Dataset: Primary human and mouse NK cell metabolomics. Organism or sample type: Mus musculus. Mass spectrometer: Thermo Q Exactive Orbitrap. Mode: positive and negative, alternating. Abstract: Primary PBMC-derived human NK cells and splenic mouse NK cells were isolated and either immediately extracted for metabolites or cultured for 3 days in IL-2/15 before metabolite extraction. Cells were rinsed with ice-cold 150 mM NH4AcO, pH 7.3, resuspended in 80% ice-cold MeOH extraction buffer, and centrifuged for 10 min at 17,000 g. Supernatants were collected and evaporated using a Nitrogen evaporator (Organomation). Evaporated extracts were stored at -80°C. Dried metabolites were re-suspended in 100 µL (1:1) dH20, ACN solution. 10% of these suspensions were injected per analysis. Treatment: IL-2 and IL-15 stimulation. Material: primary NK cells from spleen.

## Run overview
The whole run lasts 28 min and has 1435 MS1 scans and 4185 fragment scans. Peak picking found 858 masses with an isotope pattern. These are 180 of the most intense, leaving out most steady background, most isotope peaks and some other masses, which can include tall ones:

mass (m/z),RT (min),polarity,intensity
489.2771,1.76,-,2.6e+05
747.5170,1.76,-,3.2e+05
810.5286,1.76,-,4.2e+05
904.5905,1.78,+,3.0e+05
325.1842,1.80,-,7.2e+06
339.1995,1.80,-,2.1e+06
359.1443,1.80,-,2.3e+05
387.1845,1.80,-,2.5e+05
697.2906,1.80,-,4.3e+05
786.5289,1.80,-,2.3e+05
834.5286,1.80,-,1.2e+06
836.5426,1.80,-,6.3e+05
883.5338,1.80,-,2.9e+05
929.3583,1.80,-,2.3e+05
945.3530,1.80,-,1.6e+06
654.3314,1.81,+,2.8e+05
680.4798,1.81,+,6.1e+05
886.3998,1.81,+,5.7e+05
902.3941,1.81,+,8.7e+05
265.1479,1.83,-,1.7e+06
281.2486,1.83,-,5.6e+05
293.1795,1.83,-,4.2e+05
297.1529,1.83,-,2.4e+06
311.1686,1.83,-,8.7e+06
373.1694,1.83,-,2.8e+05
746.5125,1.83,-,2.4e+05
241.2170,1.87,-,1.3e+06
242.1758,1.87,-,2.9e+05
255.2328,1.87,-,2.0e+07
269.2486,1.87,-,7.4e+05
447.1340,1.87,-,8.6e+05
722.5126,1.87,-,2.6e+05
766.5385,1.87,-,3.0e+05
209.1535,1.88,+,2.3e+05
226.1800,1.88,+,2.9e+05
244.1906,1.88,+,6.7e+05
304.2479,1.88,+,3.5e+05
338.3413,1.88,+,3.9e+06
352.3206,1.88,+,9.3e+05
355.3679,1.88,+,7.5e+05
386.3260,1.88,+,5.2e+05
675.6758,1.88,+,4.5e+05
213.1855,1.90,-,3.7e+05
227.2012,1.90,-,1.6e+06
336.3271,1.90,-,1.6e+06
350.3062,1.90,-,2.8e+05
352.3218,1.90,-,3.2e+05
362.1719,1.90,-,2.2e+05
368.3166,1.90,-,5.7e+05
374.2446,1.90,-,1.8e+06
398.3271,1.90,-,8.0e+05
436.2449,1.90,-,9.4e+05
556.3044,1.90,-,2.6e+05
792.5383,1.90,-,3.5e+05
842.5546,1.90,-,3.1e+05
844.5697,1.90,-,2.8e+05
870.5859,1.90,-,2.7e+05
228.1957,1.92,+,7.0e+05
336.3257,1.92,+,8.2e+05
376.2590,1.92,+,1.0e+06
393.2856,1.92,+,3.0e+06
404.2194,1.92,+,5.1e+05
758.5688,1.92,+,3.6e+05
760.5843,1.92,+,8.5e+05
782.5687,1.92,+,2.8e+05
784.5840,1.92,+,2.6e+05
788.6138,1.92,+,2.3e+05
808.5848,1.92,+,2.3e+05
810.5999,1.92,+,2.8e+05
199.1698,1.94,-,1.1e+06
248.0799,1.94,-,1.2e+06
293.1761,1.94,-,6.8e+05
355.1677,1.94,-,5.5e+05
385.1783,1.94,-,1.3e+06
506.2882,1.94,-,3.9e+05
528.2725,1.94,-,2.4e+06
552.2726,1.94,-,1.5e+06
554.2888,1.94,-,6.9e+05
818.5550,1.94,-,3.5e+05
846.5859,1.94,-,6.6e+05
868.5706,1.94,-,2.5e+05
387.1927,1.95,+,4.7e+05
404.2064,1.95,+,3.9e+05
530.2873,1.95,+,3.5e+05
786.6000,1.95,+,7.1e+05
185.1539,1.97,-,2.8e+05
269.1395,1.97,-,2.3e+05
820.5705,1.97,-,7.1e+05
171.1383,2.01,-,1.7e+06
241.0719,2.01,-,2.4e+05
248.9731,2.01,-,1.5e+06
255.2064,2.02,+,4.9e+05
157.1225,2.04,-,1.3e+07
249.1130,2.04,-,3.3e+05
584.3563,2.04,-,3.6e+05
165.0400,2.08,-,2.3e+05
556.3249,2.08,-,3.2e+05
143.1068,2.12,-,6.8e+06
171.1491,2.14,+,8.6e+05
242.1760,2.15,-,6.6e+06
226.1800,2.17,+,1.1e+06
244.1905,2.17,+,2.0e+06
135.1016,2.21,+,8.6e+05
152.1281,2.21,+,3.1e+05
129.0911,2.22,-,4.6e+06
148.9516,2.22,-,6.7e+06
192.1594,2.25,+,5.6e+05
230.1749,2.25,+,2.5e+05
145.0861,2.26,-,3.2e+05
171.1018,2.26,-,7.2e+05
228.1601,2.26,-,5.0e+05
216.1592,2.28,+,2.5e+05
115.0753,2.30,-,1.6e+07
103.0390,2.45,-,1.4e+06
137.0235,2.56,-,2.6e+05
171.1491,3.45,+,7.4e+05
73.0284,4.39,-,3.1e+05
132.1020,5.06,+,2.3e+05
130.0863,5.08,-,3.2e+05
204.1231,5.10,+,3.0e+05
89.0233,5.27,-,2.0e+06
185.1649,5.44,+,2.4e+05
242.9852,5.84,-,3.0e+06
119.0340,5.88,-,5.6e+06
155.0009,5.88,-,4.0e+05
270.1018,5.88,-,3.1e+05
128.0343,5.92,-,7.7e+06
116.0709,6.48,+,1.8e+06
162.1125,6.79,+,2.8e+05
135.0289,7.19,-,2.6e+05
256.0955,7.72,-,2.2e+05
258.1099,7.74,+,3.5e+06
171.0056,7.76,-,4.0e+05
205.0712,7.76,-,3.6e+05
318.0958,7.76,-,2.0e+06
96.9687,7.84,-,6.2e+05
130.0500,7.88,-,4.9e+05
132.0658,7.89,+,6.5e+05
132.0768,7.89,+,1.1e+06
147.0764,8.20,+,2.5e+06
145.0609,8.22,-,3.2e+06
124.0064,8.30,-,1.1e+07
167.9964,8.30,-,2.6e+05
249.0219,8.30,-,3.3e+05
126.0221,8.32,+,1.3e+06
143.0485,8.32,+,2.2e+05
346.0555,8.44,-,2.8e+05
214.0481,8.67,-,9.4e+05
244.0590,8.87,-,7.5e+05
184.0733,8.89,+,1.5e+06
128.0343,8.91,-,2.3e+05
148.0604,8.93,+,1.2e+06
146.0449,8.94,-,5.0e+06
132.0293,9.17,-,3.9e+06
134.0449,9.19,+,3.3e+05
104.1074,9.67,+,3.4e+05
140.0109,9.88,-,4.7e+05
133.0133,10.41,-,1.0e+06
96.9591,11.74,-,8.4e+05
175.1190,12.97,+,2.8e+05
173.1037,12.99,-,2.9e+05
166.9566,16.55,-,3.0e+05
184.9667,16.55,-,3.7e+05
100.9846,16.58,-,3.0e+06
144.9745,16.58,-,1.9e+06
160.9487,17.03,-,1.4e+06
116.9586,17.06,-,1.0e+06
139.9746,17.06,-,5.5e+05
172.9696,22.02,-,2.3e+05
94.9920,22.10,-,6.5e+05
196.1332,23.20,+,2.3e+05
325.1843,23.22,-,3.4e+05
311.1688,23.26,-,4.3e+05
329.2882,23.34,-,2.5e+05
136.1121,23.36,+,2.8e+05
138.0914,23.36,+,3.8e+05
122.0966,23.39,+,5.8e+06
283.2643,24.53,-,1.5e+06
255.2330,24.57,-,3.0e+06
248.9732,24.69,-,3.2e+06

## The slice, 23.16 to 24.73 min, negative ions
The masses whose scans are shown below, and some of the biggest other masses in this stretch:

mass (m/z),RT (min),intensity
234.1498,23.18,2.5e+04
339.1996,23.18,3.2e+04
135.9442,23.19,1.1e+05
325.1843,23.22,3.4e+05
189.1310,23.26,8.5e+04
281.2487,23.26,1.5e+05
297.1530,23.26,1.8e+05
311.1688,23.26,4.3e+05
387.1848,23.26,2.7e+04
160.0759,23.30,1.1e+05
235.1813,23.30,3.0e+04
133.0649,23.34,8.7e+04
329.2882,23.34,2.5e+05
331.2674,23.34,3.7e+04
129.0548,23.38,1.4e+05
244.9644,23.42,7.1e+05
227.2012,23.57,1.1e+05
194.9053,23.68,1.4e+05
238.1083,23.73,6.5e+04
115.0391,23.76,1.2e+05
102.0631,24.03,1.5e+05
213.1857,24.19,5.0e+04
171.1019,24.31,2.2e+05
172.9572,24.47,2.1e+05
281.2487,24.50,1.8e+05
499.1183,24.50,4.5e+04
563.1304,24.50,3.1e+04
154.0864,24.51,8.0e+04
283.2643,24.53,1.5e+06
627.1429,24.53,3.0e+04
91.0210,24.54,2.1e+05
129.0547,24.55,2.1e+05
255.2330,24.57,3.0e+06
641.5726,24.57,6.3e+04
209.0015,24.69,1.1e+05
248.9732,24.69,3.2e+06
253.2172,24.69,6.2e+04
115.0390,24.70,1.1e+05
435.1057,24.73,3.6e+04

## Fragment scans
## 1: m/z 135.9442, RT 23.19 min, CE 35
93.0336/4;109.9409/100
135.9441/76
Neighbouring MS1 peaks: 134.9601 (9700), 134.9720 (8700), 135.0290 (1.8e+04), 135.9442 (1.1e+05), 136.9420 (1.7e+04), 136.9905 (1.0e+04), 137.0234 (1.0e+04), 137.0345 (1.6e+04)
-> Likely inorganic or metal-containing ion.

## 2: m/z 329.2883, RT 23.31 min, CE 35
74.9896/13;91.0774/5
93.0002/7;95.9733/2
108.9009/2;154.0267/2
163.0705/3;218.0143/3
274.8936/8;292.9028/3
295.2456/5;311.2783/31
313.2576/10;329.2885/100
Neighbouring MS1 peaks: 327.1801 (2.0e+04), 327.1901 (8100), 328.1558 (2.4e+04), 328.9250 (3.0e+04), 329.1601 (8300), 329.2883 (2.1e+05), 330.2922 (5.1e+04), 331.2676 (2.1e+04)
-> Neutral losses: H2O to 311.2783. Small ions: 91.0774 C4H11O2-. Tentative formulas, best first: C20H41OS-, score 0.29.

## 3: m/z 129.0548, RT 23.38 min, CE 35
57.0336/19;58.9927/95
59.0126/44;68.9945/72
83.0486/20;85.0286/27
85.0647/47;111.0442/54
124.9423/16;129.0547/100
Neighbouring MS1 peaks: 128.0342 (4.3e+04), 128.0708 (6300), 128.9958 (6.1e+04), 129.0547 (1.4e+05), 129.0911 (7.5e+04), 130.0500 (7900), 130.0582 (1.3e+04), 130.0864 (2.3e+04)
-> Tentative composition C6H9O3-. The spectrum may be mixed.

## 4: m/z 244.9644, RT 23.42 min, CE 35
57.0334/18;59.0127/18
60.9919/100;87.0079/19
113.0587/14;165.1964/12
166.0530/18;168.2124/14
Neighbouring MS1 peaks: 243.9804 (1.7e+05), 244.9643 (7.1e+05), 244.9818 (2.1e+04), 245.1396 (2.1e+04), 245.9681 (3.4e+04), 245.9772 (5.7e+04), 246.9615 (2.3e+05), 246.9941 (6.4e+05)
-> Tentative formulas, best first: C4H7O8P2-, score 0.10.

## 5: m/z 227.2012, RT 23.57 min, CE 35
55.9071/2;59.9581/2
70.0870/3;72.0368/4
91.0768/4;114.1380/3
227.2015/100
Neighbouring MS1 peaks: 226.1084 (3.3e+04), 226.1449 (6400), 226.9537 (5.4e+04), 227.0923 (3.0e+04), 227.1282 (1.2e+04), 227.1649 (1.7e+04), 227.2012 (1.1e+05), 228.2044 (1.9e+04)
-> Tentative composition C14H27O2-. The spectrum may be mixed.

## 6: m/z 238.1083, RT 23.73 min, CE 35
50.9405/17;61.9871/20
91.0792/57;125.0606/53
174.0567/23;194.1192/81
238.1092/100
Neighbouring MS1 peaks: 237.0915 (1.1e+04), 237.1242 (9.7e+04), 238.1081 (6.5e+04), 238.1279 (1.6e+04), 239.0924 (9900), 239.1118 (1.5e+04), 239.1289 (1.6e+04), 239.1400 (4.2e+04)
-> Tentative composition C12H16NO4-.
Peak assignments: 238.1092: C12H16NO4- precursor; 194.1192: C11H16NO2- (loss of CO2); 174.0567: C10H8NO2-; 125.0606: C7H9O2-

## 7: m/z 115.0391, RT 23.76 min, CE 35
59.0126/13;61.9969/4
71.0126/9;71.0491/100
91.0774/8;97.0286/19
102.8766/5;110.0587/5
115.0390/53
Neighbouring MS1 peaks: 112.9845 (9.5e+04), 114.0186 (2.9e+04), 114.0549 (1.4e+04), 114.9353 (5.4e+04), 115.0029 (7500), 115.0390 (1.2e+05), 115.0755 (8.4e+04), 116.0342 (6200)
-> Ion C5H7O3-, likely [M-H]- of C5H8O3; structure open. The spectrum may be mixed.
Peak assignments: 115.0390: C5H7O3- precursor; 97.0286: C5H5O2- (loss of H2O); 71.0491: C4H7O- (loss of CO2); 71.0126: C3H3O2- (loss of C2H4O); 59.0126: C2H3O2- (loss of C3H4O)
Ranked candidates for C5H8O3 [M-H]-: 18% 5-oxopentanoate, O=CCCCC(=O)O; 7% Levulinic acid, CC(=O)CCC(=O)O; 6% 4-hydroxypent-2-enoic acid, CC(O)C=CC(=O)O; 4% 2-Methylacetoacetic acid, CC(=O)C(C)C(=O)O; 3% 5-hydroxypent-4-enoic acid, O=C(O)CCC=CO (in silico); 62% something else

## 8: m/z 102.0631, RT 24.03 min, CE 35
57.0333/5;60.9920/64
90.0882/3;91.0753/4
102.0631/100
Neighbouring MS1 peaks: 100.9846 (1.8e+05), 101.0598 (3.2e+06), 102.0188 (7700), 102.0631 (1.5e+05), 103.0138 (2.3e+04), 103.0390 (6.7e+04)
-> Unassigned.

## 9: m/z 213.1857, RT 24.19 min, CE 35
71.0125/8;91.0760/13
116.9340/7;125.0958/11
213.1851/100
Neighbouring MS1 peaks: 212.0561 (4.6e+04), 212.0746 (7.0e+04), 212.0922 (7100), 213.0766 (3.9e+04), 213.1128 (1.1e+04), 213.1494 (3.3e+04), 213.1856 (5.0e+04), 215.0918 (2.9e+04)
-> Ion C13H25O2-, likely [M-H]- of C13H26O2; structure open. The spectrum may be mixed.
Peak assignments: 213.1851: C13H25O2- precursor; 125.0958: C8H13O- (loss of C5H12O); 91.0760: C4H11O2-; 71.0125: C3H3O2-
Ranked candidates for C13H26O2 [M-H]-: 34% Decanal propyleneglycol acetal, CCCCCCCCCC1OCC(C)O1; 66% something else

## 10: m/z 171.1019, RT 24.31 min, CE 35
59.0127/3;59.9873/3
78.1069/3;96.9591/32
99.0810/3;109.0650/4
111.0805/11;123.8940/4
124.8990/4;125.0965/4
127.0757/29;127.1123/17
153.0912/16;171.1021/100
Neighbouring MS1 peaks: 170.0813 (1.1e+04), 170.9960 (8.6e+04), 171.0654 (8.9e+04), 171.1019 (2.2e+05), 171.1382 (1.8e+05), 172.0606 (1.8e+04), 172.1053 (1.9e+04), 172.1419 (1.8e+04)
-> Tentative composition C9H15O3-. The spectrum may be mixed.
Peak assignments: 171.1021: C9H15O3- precursor; 153.0912: C9H13O2- (loss of H2O); 127.1123: C8H15O- (loss of CO2); 127.0757: C7H11O2- (loss of C2H4O); 125.0965: C8H13O- (loss of CH2O2); 111.0805: C7H11O- (loss of C2H4O2); 109.0650: C7H9O- (loss of C2H6O2); 99.0810: C6H11O- (loss of C3H4O2); 59.0127: C2H3O2-

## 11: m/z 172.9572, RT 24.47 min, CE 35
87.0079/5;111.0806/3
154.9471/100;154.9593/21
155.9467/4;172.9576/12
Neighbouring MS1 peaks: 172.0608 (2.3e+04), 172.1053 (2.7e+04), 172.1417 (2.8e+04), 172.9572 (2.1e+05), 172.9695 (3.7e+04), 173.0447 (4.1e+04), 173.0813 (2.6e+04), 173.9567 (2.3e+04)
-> Neutral losses: H2O to 154.9471. Tentative formulas, best first: C7H3Cl2O-, score 0.24.

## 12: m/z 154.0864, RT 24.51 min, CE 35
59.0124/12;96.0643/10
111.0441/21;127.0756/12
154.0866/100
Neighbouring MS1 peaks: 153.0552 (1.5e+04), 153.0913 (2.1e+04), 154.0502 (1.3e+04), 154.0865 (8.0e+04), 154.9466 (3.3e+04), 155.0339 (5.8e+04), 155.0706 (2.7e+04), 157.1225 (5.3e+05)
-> Tentative composition C8H12NO2-.
Peak assignments: 154.0866: C8H12NO2- precursor; 127.0756: C7H11O2- (loss of HCN); 111.0441: C6H7O2- (loss of C2H5N); 59.0124: C2H3O2- (loss of C6H9N)
Ranked candidates for C8H13NO2 [M-H]-: 36% Arecoline, COC(=O)C1=CCCN(C)C1; 64% something else

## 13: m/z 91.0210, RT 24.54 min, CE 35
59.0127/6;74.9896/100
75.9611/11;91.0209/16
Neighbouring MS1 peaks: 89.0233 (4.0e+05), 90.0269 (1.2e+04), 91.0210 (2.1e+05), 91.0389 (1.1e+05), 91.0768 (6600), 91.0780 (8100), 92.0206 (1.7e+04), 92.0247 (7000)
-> Tentative formulas, best first: C3H7OS-, score 0.11.

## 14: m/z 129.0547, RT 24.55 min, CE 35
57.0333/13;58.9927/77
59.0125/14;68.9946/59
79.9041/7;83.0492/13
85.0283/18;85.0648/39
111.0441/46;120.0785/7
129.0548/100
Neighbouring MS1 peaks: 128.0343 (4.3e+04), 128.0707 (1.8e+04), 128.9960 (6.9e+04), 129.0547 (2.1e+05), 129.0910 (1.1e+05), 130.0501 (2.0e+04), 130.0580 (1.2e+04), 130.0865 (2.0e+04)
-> Tentative composition C6H9O3-.
Peak assignments: 129.0548: C6H9O3- precursor; 111.0441: C6H7O2- (loss of H2O); 85.0648: C5H9O- (loss of CO2); 85.0283: C4H5O2- (loss of C2H4O); 83.0492: C5H7O- (loss of CH2O2); 59.0125: C2H3O2- (loss of C4H6O); 57.0333: C3H5O- (loss of C3H4O2)

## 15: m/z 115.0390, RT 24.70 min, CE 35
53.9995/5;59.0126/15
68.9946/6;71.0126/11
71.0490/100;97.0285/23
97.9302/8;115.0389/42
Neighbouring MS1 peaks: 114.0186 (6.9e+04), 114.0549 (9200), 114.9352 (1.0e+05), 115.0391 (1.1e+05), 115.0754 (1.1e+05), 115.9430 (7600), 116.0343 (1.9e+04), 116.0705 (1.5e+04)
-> Ion C5H7O3-, likely [M-H]- of C5H8O3; structure open. The spectrum may be mixed.
Peak assignments: 115.0389: C5H7O3- precursor; 97.0285: C5H5O2- (loss of H2O); 71.0490: C4H7O- (loss of CO2); 71.0126: C3H3O2- (loss of C2H4O); 59.0126: C2H3O2- (loss of C3H4O)
Ranked candidates for C5H8O3 [M-H]-: 18% 5-oxopentanoate, O=CCCCC(=O)O; 7% Levulinic acid, CC(=O)CCC(=O)O; 6% 4-hydroxypent-2-enoic acid, CC(O)C=CC(=O)O; 4% 2-Methylacetoacetic acid, CC(=O)C(C)C(=O)O; 3% 5-hydroxypent-4-enoic acid, O=C(O)CCC=CO (in silico); 62% something else

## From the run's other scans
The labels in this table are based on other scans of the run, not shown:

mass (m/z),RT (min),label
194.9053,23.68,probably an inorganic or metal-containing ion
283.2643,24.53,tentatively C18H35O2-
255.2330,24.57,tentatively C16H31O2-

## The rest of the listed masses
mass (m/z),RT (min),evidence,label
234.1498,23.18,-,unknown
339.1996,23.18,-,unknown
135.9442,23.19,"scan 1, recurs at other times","probably an inorganic or metal-containing ion (perhaps background, or a peak's tail)"
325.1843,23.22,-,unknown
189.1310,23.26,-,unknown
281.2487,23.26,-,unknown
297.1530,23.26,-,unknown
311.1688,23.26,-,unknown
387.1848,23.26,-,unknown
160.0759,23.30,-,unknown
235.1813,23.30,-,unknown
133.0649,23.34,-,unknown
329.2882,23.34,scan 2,unknown
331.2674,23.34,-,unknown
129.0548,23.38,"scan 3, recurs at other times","tentatively C6H9O3- (the spectrum may be mixed) (perhaps background, or a peak's tail)"
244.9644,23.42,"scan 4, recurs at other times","unknown (perhaps background, or a peak's tail)"
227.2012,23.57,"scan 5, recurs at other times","tentatively C14H27O2- (the spectrum may be mixed) (perhaps background, or a peak's tail)"
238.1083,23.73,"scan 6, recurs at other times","tentatively C12H16NO4- (perhaps background, or a peak's tail)"
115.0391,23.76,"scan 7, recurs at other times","probably C5H8O3 [M-H]- (the spectrum may be mixed) (perhaps background, or a peak's tail)"
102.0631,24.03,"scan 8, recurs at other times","unknown (perhaps background, or a peak's tail)"
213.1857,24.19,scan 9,probably C13H26O2 [M-H]- (the spectrum may be mixed)
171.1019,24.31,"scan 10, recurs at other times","tentatively C9H15O3- (the spectrum may be mixed) (perhaps background, or a peak's tail)"
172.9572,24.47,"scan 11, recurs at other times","unknown (perhaps background, or a peak's tail)"
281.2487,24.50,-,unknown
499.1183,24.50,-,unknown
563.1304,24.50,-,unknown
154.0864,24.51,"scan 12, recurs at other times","tentatively C8H12NO2- (perhaps background, or a peak's tail)"
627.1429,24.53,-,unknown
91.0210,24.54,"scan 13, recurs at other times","unknown (perhaps background, or a peak's tail)"
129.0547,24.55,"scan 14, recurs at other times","tentatively C6H9O3- (perhaps background, or a peak's tail)"
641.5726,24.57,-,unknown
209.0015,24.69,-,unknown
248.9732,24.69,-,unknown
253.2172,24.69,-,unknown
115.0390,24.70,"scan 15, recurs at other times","probably C5H8O3 [M-H]- (the spectrum may be mixed) (perhaps background, or a peak's tail)"
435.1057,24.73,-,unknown